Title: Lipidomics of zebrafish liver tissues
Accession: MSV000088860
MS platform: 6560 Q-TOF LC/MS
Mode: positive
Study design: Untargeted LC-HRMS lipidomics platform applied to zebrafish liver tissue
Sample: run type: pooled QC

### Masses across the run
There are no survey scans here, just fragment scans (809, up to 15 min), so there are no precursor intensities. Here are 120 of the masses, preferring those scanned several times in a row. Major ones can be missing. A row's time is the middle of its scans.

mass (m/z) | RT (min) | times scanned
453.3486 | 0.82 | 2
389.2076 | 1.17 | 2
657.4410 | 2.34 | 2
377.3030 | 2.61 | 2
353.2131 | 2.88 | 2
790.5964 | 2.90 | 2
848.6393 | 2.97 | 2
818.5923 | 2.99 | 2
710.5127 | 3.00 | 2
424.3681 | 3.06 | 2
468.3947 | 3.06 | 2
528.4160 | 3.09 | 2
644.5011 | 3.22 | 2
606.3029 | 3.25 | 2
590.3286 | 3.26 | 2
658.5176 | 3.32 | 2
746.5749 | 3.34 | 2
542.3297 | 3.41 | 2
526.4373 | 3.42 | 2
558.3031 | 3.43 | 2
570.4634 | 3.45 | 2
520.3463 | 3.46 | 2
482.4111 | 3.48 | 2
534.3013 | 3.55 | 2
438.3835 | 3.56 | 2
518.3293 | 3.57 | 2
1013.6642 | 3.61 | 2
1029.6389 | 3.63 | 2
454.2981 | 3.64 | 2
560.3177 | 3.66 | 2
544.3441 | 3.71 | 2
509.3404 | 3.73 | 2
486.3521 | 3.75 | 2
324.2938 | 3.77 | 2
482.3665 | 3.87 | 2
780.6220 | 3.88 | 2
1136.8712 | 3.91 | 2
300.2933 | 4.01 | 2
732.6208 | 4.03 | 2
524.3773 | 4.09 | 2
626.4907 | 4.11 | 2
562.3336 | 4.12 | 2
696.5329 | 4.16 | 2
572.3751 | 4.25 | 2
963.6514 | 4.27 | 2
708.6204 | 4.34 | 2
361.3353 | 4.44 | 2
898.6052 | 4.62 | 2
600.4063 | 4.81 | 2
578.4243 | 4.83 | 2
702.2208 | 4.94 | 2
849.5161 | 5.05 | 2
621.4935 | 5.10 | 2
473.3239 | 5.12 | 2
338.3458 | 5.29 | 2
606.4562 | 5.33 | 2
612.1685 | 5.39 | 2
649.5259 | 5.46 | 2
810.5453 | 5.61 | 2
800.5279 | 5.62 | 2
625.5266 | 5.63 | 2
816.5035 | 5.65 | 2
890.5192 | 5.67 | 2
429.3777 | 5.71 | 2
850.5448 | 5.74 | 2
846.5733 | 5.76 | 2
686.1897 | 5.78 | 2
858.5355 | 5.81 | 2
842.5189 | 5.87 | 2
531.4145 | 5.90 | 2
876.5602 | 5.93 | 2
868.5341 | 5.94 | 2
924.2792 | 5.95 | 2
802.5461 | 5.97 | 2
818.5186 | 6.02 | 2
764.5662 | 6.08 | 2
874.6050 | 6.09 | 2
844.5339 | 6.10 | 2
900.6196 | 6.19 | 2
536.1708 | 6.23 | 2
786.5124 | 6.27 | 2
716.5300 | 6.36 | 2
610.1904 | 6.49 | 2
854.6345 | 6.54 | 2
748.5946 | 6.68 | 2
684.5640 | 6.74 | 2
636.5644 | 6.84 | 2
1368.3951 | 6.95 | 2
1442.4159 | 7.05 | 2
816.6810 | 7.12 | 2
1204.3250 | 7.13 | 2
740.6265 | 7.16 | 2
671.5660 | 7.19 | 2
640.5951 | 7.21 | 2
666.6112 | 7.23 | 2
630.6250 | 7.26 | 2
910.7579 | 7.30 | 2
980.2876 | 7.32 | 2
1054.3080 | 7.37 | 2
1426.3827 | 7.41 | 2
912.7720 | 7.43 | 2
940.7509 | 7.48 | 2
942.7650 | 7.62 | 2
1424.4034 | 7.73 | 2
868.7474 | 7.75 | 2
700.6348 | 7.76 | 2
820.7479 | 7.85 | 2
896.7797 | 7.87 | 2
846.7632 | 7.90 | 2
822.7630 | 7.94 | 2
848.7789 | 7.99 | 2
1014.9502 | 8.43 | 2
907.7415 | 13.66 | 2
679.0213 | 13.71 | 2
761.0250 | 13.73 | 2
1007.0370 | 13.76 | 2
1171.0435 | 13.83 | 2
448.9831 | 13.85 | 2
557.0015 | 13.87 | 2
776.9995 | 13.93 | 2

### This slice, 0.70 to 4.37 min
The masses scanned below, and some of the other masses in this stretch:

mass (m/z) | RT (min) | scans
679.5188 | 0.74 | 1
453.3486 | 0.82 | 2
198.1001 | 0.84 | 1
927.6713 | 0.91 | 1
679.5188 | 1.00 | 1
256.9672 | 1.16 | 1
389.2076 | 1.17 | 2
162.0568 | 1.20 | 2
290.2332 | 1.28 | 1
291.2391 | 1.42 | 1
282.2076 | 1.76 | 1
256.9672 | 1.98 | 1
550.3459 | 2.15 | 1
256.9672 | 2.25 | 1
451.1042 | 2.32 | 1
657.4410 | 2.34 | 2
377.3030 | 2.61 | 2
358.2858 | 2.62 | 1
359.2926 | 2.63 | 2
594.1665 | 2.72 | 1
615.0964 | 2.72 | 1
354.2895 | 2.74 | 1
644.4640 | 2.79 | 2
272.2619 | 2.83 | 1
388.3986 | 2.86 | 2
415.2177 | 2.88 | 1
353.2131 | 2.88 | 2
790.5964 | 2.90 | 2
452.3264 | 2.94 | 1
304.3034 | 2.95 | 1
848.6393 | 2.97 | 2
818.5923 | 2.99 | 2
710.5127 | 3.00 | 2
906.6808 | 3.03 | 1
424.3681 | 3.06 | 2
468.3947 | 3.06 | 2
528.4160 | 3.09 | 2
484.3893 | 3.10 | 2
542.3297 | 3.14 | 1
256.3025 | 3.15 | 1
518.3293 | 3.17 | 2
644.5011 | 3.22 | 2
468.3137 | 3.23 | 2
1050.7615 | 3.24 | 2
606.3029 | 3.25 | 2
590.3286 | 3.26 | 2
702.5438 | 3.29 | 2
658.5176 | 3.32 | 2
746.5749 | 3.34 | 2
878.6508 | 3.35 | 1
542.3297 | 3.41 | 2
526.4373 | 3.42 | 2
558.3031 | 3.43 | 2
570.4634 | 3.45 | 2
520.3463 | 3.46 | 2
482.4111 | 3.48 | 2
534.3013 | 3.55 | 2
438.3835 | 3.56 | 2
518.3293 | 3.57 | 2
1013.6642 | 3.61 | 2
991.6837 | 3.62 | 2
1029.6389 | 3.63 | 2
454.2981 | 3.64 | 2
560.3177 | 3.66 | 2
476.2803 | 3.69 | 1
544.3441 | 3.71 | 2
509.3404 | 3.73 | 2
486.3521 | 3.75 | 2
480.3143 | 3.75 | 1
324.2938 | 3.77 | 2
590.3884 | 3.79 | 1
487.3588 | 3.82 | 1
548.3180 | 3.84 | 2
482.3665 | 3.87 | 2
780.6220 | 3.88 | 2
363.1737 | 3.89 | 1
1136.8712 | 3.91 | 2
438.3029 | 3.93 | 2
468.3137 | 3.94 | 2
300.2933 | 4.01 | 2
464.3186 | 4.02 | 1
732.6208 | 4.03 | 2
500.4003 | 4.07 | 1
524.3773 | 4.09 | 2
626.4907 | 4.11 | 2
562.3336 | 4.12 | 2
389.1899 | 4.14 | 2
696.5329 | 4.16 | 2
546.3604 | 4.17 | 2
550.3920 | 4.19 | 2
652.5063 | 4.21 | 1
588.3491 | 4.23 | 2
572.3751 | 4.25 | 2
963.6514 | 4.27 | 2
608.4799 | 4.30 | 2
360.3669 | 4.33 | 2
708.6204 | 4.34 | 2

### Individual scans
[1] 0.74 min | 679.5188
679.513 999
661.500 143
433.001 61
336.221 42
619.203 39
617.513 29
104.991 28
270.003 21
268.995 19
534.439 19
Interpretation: Neutral losses: H2O to 661.500. Tentative composition C40H71O8+.

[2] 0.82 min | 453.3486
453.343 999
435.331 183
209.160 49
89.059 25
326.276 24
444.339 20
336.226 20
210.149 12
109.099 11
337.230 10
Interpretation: Fragments: 435.331 C24H43N4O3+, 336.226 C18H30N3O3+, 210.149 C12H20NO2+, 209.160 C7H21N4O3+. [M+H]+ of C24H44N4O4; best candidate, uncertain: O=C1CCCCC(=O)NCCCCCCNC(=O)CCCCC(=O)NCCCCCCN1. Likely class: Lactams.
Possible structures for C24H44N4O4 [M+H]+ (probability): O=C1CCCCC(=O)NCCCCCCNC(=O)CCCCC(=O)NCCCCCCN1 (62%) | O=C1CCCCCNC(=O)CCCCCNC(=O)CCCCCNC(=O)CCCCCN1 (8%) | none of these (30%)

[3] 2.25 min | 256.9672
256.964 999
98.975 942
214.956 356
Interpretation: Likely inorganic or metal-containing ion.

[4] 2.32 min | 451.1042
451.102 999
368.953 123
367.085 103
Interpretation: Ion formula C22H20NaO9+; adduct and structure open. This ion alone may not settle the call.

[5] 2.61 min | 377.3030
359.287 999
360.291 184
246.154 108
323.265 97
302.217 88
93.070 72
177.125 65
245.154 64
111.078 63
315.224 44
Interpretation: Neutral losses: H2O to 359.287. Small ions: 93.070 C7H9+.

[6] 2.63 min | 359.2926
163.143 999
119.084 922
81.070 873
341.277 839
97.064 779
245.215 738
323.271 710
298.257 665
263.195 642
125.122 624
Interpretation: Neutral losses: H2O to 341.277. Small ions: 81.070 C6H9+.

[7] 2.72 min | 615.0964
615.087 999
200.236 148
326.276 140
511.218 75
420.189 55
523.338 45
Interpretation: Tentative composition C30H24KO12+. This ion alone may not settle the call.

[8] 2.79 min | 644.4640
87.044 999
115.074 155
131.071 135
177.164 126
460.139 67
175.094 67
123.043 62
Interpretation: Small ions: 131.071 C6H11O3+, 87.044 C4H7O2+.

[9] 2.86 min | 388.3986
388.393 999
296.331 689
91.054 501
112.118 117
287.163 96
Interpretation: Assigned product ions: 296.331 C20H42N+, 91.054 C7H7+. Likely N-Benzyldimethylstearyl ammonium, CCCCCCCCCCCCCCCCCC[N+](C)(C)Cc1ccccc1 or a close isomer (C27H50N, [M]+). Likely class: Benzene and substituted derivatives.
Possible structures for C27H50N [M]+ (probability): N-Benzyldimethylstearyl ammonium, CCCCCCCCCCCCCCCCCC[N+](C)(C)Cc1ccccc1 (44%) | benzyl-methyl-octyl-undecylazanium, CCCCCCCCCCC[N+](C)(CCCCCCCC)Cc1ccccc1 (13%) | none of these (43%)

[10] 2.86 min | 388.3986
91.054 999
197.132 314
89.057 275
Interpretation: Tentative composition C27H50N+.
Possible structures for C27H50N [M]+ (probability): N-Benzyldimethylstearyl ammonium, CCCCCCCCCCCCCCCCCC[N+](C)(C)Cc1ccccc1 (44%) | none of these (56%)

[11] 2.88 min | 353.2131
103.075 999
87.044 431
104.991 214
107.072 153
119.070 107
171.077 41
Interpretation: Small ions: 119.070 C5H11O3+, 87.044 C4H7O2+. Candidate ion formulas, none certain: C21H30NaO3+ 0.10.

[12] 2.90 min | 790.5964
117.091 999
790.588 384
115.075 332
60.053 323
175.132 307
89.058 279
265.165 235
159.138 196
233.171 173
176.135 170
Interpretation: Fragments: 175.132 C9H19O3+, 117.091 C6H13O2+, 115.075 C6H11O2+. [M+NH4]+ of C39H80O14; best candidate, uncertain: CC(O)COC(C)COC(C)COC(C)COC(C)COC(C)COC(C)COC(C)COC(C)COC(C)COC(C)COC(C)COC(C)CO.
Possible structures for C39H80O14 [M+NH4]+ (probability): CC(O)COC(C)COC(C)COC(C)COC(C)COC(C)COC(C)COC(C)COC(C)COC(C)COC(C)COC(C)COC(C)CO (57%) | none of these (43%)

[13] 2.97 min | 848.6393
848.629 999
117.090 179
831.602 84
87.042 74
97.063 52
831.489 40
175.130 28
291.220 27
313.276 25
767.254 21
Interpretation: Neutral losses: NH3 to 831.602. [M+NH4]+ of C42H86O15; best candidate, uncertain: CC(O)COC(C)COC(C)COC(C)COC(C)COC(C)COC(C)COC(C)COC(C)COC(C)COC(C)COC(C)COC(C)COC(C)CO. This scan alone may not settle the call.
Possible structures for C42H86O15 [M+NH4]+ (probability): CC(O)COC(C)COC(C)COC(C)COC(C)COC(C)COC(C)COC(C)COC(C)COC(C)COC(C)COC(C)COC(C)COC(C)CO (52%) | none of these (48%)

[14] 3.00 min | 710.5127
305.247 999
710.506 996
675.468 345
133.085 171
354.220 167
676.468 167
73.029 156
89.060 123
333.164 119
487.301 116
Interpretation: Neutral losses: H2O + NH3 to 675.468. Small ions: 89.060 C4H9O2+, 73.029 C3H5O2+.

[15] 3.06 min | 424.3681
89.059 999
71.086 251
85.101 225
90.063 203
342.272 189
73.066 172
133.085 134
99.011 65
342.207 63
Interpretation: Peaks explained: 85.101 C6H13+, 71.086 C5H11+. Likely Laureth-5, CCCCCCCCCCCCOCCOCCOCCOCCOCCO or a close isomer (C22H46O6, [M+NH4]+). Likely class: Organooxygen compounds.
Possible structures for C22H46O6 [M+NH4]+ (probability): Laureth-5, CCCCCCCCCCCCOCCOCCOCCOCCOCCO (35%) | none of these (65%)

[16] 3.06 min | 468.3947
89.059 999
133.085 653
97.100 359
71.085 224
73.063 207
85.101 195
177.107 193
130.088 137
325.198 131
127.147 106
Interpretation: [M+NH4]+ of C24H50O7; a weak lead is Hexaethylene glycol monododecyl ether, CCCCCCCCCCCCOCCOCCOCCOCCOCCOCCO or something close to it. Likely class: Organooxygen compounds. This scan alone may not settle the call.

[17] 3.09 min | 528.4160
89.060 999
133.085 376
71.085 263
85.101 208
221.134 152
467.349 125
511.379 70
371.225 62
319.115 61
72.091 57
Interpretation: Assigned ions: 371.225 C16H35O9+, 133.085 C6H13O3+, 89.060 C4H9O2+, 85.101 C6H13+, 71.085 C5H11+. [M+NH4]+ of C26H54O9; a weak lead is CCCCCCCCCCOCCOCCOCCOCCOCCOCCOCCOCCO or something close to it. Likely class: Organooxygen compounds.

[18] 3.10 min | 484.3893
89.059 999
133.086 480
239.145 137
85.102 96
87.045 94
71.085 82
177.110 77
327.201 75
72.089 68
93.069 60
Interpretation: Assigned product ions: 327.201 C14H31O8+, 133.086 C6H13O3+, 93.069 C7H9+, 89.059 C4H9O2+, 85.102 C6H13+, 71.085 C5H11+. [M+NH4]+ of C24H50O8; a weak lead is CCCCCCCCCCOCCOCCOCCOCCOCCOCCOCCO or something close to it. Likely class: Organooxygen compounds.
Possible structures for C24H50O8 [M+NH4]+ (probability): CCCCCCCCCCOCCOCCOCCOCCOCCOCCOCCO (37%) | none of these (63%)

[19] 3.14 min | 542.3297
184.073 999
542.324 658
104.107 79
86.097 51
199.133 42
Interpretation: Assigned product ions: 184.073 C5H15NO4P+, 104.107 C5H14NO+, 86.097 C5H12N+. LPC 20:5, C28H48NO7P, [M+H]+; lysophosphatidylcholine by its class-specific fragments. The chain is known only by its carbons and double bonds.

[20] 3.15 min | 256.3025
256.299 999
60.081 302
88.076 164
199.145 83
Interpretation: Ion formula C17H38N+; adduct and structure open. Likely class: Organonitrogen compounds.

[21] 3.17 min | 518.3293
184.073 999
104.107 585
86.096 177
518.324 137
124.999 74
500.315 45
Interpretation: Fragments: 184.073 C5H15NO4P+, 104.107 C5H14NO+, 86.096 C5H12N+. LPC 18:3, C26H48NO7P, [M+H]+; lysophosphatidylcholine by its class-specific fragments.

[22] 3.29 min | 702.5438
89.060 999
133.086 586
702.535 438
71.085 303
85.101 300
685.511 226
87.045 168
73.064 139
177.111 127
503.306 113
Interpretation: Assigned ions: 133.086 C6H13O3+, 89.060 C4H9O2+. Ion C35H76NO12+, likely [M+NH4]+ of C35H72O12; structure open. Likely class: Organooxygen compounds.

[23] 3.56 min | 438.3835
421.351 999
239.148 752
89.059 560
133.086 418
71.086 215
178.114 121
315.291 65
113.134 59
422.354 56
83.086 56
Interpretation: Fragment formulas: 421.351 C23H49O6+, 239.148 C10H23O6+, 83.086 C6H11+, 71.086 C5H11+. Ion C23H52NO6+, likely [M+NH4]+ of C23H48O6; structure open. Likely class: Organooxygen compounds.

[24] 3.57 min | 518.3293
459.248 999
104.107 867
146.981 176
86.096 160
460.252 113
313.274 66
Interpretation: Assigned ions: 459.248 C21H41NaO7P+, 146.981 C2H5NaO4P+, 104.107 C5H14NO+, 86.096 C5H12N+. Probably LPC 16:0, C24H50NO7P, as [M+Na]+.

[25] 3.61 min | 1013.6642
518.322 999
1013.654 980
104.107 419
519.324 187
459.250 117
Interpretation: Comes out with scan 24, and together they fit one molecule, C24H50NO7P, as [M+Na]+ there and [2M+Na]+ here. That would make the ion C48H100N2NaO14P2+.

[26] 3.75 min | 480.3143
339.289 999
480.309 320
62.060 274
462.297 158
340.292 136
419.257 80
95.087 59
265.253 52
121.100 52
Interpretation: Assigned ions: 339.289 C21H39O3+, 62.060 C2H8NO+. Fragments are those of a lysophosphatidylethanolamine. Mass fits LPE 18:1, C23H46NO7P, as [M+H]+.

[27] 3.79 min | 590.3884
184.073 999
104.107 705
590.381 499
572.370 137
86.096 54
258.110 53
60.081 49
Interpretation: Assigned product ions: 184.073 C5H15NO4P+, 104.107 C5H14NO+, 86.096 C5H12N+. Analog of LPC 18:2; mass difference +70.0419, +C4H6O. That gives C30H56NO8P ([M+H]+). The formula is firmer than the structure.

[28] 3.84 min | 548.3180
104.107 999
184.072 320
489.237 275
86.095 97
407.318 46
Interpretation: Neutral losses: C3H9N to 489.237. Small ions: 104.107 C5H14NO+, 86.095 C5H12N+. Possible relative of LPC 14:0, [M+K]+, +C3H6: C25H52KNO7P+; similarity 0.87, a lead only.

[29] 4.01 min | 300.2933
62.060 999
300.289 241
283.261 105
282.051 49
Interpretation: Peaks explained: 283.261 C18H35O2+, 62.060 C2H8NO+. N-acylethanolamine; NAE 16:0; C18H37NO2; [M+H]+.

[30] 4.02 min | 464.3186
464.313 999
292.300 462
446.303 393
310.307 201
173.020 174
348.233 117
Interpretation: Neutral losses: H2O to 446.303. Fragment formulas: 446.303 C23H45NO5P+, 292.300 C20H38N+, 173.020 C3H10O6P+. A weak lead: LPE O-18:2, C23H46NO6P, [M+H]+.

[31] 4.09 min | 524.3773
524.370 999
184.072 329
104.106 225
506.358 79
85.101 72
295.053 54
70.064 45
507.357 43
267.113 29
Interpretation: Fragment formulas: 506.358 C26H53NO6P+, 184.072 C5H15NO4P+. Lipid: LPC 18:0 (C26H54NO7P, [M+H]+).

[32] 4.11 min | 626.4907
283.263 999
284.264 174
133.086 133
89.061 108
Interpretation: Fragment formulas: 283.263 C18H35O2+, 133.086 C6H13O3+. Likely CCCCCCCCCCCCCCCC(=O)OCCOCCOCCOCCOCCOCCOCCOCCO or a close isomer (C32H64O10, [M+NH4]+). Likely class: Fatty Acyls.

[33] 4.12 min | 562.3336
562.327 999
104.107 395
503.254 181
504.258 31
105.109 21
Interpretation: Elutes with scan 31, and together they fit one molecule, C26H54NO7P, as [M+H]+ there and [M+K]+ here. Neutral losses: C3H9N to 503.254. Assigned product ions: 503.254 C23H45KO7P+, 104.107 C5H14NO+. A weak lead: LPC 18:0, C26H54NO7P, [M+K]+.

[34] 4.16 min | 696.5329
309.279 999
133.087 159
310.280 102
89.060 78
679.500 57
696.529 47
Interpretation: Assigned ions: 679.500 C36H71O11+, 309.279 C20H37O2+, 89.060 C4H9O2+. [M+NH4]+ of C36H70O11; a weak lead is CCCCCCCCC=CCCCCCCCC(=O)OCCOCCOCCOCCOCCOCCOCCOCCOCCO or something close to it.

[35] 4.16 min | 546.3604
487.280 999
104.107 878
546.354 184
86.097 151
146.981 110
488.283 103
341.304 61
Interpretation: Comes out with scan 31, and together they fit one molecule, C26H54NO7P, as [M+H]+ there and [M+Na]+ here. Neutral losses: C3H9N to 487.280. Peaks explained: 487.280 C23H45NaO7P+, 104.107 C5H14NO+, 86.097 C5H12N+. A weak lead: LPC 18:0, C26H54NO7P, [M+Na]+.

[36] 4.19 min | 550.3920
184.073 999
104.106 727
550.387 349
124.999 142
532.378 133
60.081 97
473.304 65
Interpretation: Peaks explained: 532.378 C28H55NO6P+, 184.073 C5H15NO4P+, 124.999 C2H6O4P+, 104.106 C5H14NO+. lysophosphatidylcholine; LPC 20:1; C28H56NO7P; [M+H]+.

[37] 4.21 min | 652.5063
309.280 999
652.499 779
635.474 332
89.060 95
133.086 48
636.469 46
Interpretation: Assigned product ions: 636.469 C33H66NO10+, 635.474 C34H67O10+, 309.280 C20H37O2+. Ion C34H70NO10+, likely [M+NH4]+ of C34H66O10; structure open.
Possible structures for C34H66O10 [M+NH4]+ (probability): CCCCCCCCC=CCCCCCCCC(=O)OCCOCCOCCOCCOCCOCCOCCOCCO (46%) | none of these (54%)

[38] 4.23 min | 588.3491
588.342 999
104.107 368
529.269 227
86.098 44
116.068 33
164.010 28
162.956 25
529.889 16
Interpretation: Appears at about the same time as scan 36, and together they fit one molecule, C28H56NO7P, as [M+H]+ there and [M+K]+ here. Neutral losses: C3H9N to 529.269. A weak lead: LPC 20:1, C28H56NO7P, [M+K]+. This ion alone may not settle the call.

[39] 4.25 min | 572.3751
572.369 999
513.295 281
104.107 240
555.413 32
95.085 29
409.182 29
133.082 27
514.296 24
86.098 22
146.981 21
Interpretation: Appears at about the same time as scan 36, and the two masses fit one molecule, C28H56NO7P, as [M+H]+ there and [M+Na]+ here. The ion is then C28H56NNaO7P+.

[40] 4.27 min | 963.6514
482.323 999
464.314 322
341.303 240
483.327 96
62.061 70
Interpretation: Fragment formulas: 341.303 C21H41O3+, 62.061 C2H8NO+. Ion formula C46H97N2O14P2+; adduct and structure open. Likely class: Glycerophospholipids.

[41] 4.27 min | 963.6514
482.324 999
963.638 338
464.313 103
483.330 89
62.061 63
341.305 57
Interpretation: Ion formula C46H97N2O14P2+; adduct and structure open. Likely class: Glycerophospholipids.

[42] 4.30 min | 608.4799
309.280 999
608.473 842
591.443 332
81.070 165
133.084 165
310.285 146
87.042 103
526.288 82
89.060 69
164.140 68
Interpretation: Fragments: 591.443 C32H63O9+, 309.280 C20H37O2+, 81.070 C6H9+. Ion C32H66NO9+, likely [M+NH4]+ of C32H62O9; structure open. Likely class: Fatty Acyls.
Possible structures for C32H62O9 [M+NH4]+ (probability): CCCCCCCCC=CCCCCCCCC(=O)OCCOCCOCCOCCOCCOCCOCCO (in silico) (16%) | none of these (84%)

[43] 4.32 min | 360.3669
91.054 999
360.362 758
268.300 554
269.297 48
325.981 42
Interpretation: Assigned product ions: 268.300 C18H38N+, 91.054 C7H7+. Cetalkonium, CCCCCCCCCCCCCCCC[N+](C)(C)Cc1ccccc1 or a close isomer (C25H46N, [M]+). Likely class: Benzene and substituted derivatives.

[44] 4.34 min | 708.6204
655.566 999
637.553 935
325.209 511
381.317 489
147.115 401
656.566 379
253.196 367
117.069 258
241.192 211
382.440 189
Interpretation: Ion C43H82NO6+, likely [M+NH4]+ of C43H78O6; structure open. Likely class: Steroids and steroid derivatives. This scan alone may not settle the call.

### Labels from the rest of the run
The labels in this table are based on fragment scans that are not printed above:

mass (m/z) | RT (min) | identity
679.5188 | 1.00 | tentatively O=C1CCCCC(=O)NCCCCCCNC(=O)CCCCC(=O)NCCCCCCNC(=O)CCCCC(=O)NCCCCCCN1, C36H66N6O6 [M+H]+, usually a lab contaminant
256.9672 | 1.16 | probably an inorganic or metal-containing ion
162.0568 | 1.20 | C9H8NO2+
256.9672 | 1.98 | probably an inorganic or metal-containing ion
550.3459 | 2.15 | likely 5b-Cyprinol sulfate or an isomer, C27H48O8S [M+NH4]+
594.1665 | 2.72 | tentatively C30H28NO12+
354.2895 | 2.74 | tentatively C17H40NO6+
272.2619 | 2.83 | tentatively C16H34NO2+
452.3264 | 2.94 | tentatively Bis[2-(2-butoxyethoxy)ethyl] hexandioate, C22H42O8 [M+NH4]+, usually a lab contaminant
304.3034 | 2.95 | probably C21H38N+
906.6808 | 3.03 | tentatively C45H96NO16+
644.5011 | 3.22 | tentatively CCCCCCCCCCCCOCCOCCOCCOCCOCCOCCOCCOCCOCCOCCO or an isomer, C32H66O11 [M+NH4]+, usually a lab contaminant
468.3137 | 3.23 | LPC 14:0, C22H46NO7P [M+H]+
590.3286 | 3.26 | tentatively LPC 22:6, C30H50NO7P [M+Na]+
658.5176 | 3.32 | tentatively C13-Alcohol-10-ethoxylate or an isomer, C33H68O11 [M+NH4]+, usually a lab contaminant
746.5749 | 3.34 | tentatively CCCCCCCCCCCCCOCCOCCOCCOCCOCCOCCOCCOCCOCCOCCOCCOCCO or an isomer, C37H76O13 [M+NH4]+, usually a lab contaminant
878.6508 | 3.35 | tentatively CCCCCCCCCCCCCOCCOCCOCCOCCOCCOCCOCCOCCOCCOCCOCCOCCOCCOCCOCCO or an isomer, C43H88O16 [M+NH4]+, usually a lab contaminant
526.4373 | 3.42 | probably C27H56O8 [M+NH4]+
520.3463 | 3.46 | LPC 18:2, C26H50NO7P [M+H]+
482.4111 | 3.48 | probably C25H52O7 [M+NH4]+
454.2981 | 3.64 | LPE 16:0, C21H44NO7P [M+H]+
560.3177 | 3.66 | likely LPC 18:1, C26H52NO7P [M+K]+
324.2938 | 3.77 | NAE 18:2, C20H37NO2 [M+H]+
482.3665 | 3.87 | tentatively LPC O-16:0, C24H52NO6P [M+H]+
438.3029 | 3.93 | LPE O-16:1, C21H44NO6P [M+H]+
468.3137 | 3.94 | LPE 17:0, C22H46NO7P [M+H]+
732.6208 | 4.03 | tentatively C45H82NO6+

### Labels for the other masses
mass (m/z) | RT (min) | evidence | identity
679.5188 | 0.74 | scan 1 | tentatively C40H71O8+
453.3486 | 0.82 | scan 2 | tentatively O=C1CCCCC(=O)NCCCCCCNC(=O)CCCCC(=O)NCCCCCCN1, C24H44N4O4 [M+H]+, usually a lab contaminant
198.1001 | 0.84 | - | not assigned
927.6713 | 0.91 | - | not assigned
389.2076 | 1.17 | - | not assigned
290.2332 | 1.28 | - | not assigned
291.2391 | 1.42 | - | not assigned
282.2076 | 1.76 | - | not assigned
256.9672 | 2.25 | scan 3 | probably an inorganic or metal-containing ion
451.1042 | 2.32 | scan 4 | probably C22H20NaO9+
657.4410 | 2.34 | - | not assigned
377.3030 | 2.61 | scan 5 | not assigned
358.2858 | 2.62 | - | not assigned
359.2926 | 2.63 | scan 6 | not assigned
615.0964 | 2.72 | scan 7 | tentatively C30H24KO12+
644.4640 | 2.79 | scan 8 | not assigned
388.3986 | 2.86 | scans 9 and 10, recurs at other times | likely N-Benzyldimethylstearyl ammonium or an isomer, C27H50N [M]+, usually a lab contaminant (perhaps background, or a peak's tail)
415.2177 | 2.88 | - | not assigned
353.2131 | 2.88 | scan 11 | not assigned
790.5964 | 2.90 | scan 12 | tentatively CC(O)COC(C)COC(C)COC(C)COC(C)COC(C)COC(C)COC(C)COC(C)COC(C)COC(C)COC(C)COC(C)CO, C39H80O14 [M+NH4]+, usually a lab contaminant
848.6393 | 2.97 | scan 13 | tentatively CC(O)COC(C)COC(C)COC(C)COC(C)COC(C)COC(C)COC(C)COC(C)COC(C)COC(C)COC(C)COC(C)COC(C)CO, C42H86O15 [M+NH4]+, usually a lab contaminant
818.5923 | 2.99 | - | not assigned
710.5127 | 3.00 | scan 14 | not assigned
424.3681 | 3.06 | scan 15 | likely Laureth-5 or an isomer, C22H46O6 [M+NH4]+, usually a lab contaminant
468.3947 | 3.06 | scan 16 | tentatively Hexaethylene glycol monododecyl ether or an isomer, C24H50O7 [M+NH4]+, usually a lab contaminant
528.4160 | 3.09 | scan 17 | tentatively CCCCCCCCCCOCCOCCOCCOCCOCCOCCOCCOCCO or an isomer, C26H54O9 [M+NH4]+, usually a lab contaminant
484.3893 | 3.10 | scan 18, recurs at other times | tentatively CCCCCCCCCCOCCOCCOCCOCCOCCOCCOCCO or an isomer, C24H50O8 [M+NH4]+, usually a lab contaminant (perhaps background, or a peak's tail)
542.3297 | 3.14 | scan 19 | LPC 20:5, C28H48NO7P [M+H]+
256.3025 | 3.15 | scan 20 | C17H38N+
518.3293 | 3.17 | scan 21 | LPC 18:3, C26H48NO7P [M+H]+
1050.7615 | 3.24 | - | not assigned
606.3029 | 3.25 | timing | probably [M+K]+ of the molecule that gives 590.3286 (tentatively LPC 22:6)
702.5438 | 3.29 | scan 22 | probably C35H72O12 [M+NH4]+
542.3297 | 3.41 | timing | probably [M+Na]+ of the molecule that gives 520.3463 (LPC 18:2)
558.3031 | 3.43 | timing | probably [M+K]+ of the molecule that gives 520.3463 (LPC 18:2)
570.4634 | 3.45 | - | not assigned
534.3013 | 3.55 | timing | probably [M+K]+ of the molecule that gives 518.3293 (likely LPC 16:0)
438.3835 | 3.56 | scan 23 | probably C23H48O6 [M+NH4]+
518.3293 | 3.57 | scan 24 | likely LPC 16:0, C24H50NO7P [M+Na]+
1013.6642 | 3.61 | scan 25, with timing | probably [2M+Na]+ of the molecule that gives 518.3293 (likely LPC 16:0)
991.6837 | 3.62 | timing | probably [2M+H]+ of the molecule that gives 518.3293 (likely LPC 16:0)
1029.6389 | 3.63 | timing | probably [2M+K]+ of the molecule that gives 518.3293 (likely LPC 16:0)
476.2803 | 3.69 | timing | probably [M+Na]+ of the molecule that gives 454.2981 (LPE 16:0)
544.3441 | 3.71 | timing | probably [M+Na]+ of the molecule that gives 560.3177 (likely LPC 18:1)
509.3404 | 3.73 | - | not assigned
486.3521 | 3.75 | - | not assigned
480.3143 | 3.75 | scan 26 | LPE 18:1, C23H46NO7P [M+H]+
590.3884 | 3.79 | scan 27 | probably C30H56NO8P [M+H]+
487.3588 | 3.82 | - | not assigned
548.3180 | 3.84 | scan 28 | not assigned
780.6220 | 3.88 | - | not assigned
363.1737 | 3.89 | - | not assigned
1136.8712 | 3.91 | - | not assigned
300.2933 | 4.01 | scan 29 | NAE 16:0, C18H37NO2 [M+H]+
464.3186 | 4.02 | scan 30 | tentatively LPE O-18:2, C23H46NO6P [M+H]+
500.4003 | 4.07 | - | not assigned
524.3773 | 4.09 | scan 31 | LPC 18:0, C26H54NO7P [M+H]+
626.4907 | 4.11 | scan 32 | likely CCCCCCCCCCCCCCCC(=O)OCCOCCOCCOCCOCCOCCOCCOCCO or an isomer, C32H64O10 [M+NH4]+, usually a lab contaminant
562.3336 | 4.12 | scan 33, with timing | probably [M+K]+ of the molecule that gives 524.3773 (LPC 18:0)
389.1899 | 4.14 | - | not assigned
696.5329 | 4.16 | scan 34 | tentatively CCCCCCCCC=CCCCCCCCC(=O)OCCOCCOCCOCCOCCOCCOCCOCCOCCO or an isomer, C36H70O11 [M+NH4]+, usually a lab contaminant
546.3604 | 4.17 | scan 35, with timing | probably [M+Na]+ of the molecule that gives 524.3773 (LPC 18:0)
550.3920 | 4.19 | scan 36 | LPC 20:1, C28H56NO7P [M+H]+
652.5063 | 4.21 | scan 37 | probably C34H66O10 [M+NH4]+
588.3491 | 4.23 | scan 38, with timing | probably [M+K]+ of the molecule that gives 550.3920 (LPC 20:1)
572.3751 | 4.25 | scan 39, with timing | probably [M+Na]+ of the molecule that gives 550.3920 (LPC 20:1)
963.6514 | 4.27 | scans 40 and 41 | C46H97N2O14P2+
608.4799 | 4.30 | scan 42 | probably C32H62O9 [M+NH4]+
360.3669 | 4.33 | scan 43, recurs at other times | Cetalkonium or an isomer, C25H46N [M]+, usually a lab contaminant (perhaps background, or a peak's tail)
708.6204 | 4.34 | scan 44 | probably C43H78O6 [M+NH4]+

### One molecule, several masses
- At 3.26 min, 2 masses probably come from one molecule, tentatively LPC 22:6 (C30H50NO7P): 590.3286 [M+Na]+ and 606.3029 [M+K]+.
- At 3.46 min, 3 masses probably come from one molecule, LPC 18:2 (C26H50NO7P): 520.3463 [M+H]+, 542.3297 [M+Na]+ and 558.3031 [M+K]+.
- At 3.57 min, 5 masses probably come from one molecule, likely LPC 16:0 (C24H50NO7P): 518.3293 [M+Na]+, 534.3013 [M+K]+, 991.6837 [2M+H]+, 1013.6642 [2M+Na]+ and 1029.6389 [2M+K]+.
- At 3.64 min, 2 masses probably come from one molecule, LPE 16:0 (C21H44NO7P): 454.2981 [M+H]+ and 476.2803 [M+Na]+.
- At 3.66 min, 2 masses probably come from one molecule, likely LPC 18:1 (C26H52NO7P): 560.3177 [M+K]+ and 544.3441 [M+Na]+.
- At 4.09 min, 3 masses probably come from one molecule, LPC 18:0 (C26H54NO7P): 524.3773 [M+H]+, 546.3604 [M+Na]+ and 562.3336 [M+K]+.
- At 4.19 min, 3 masses probably come from one molecule, LPC 20:1 (C28H56NO7P): 550.3920 [M+H]+, 572.3751 [M+Na]+ and 588.3491 [M+K]+.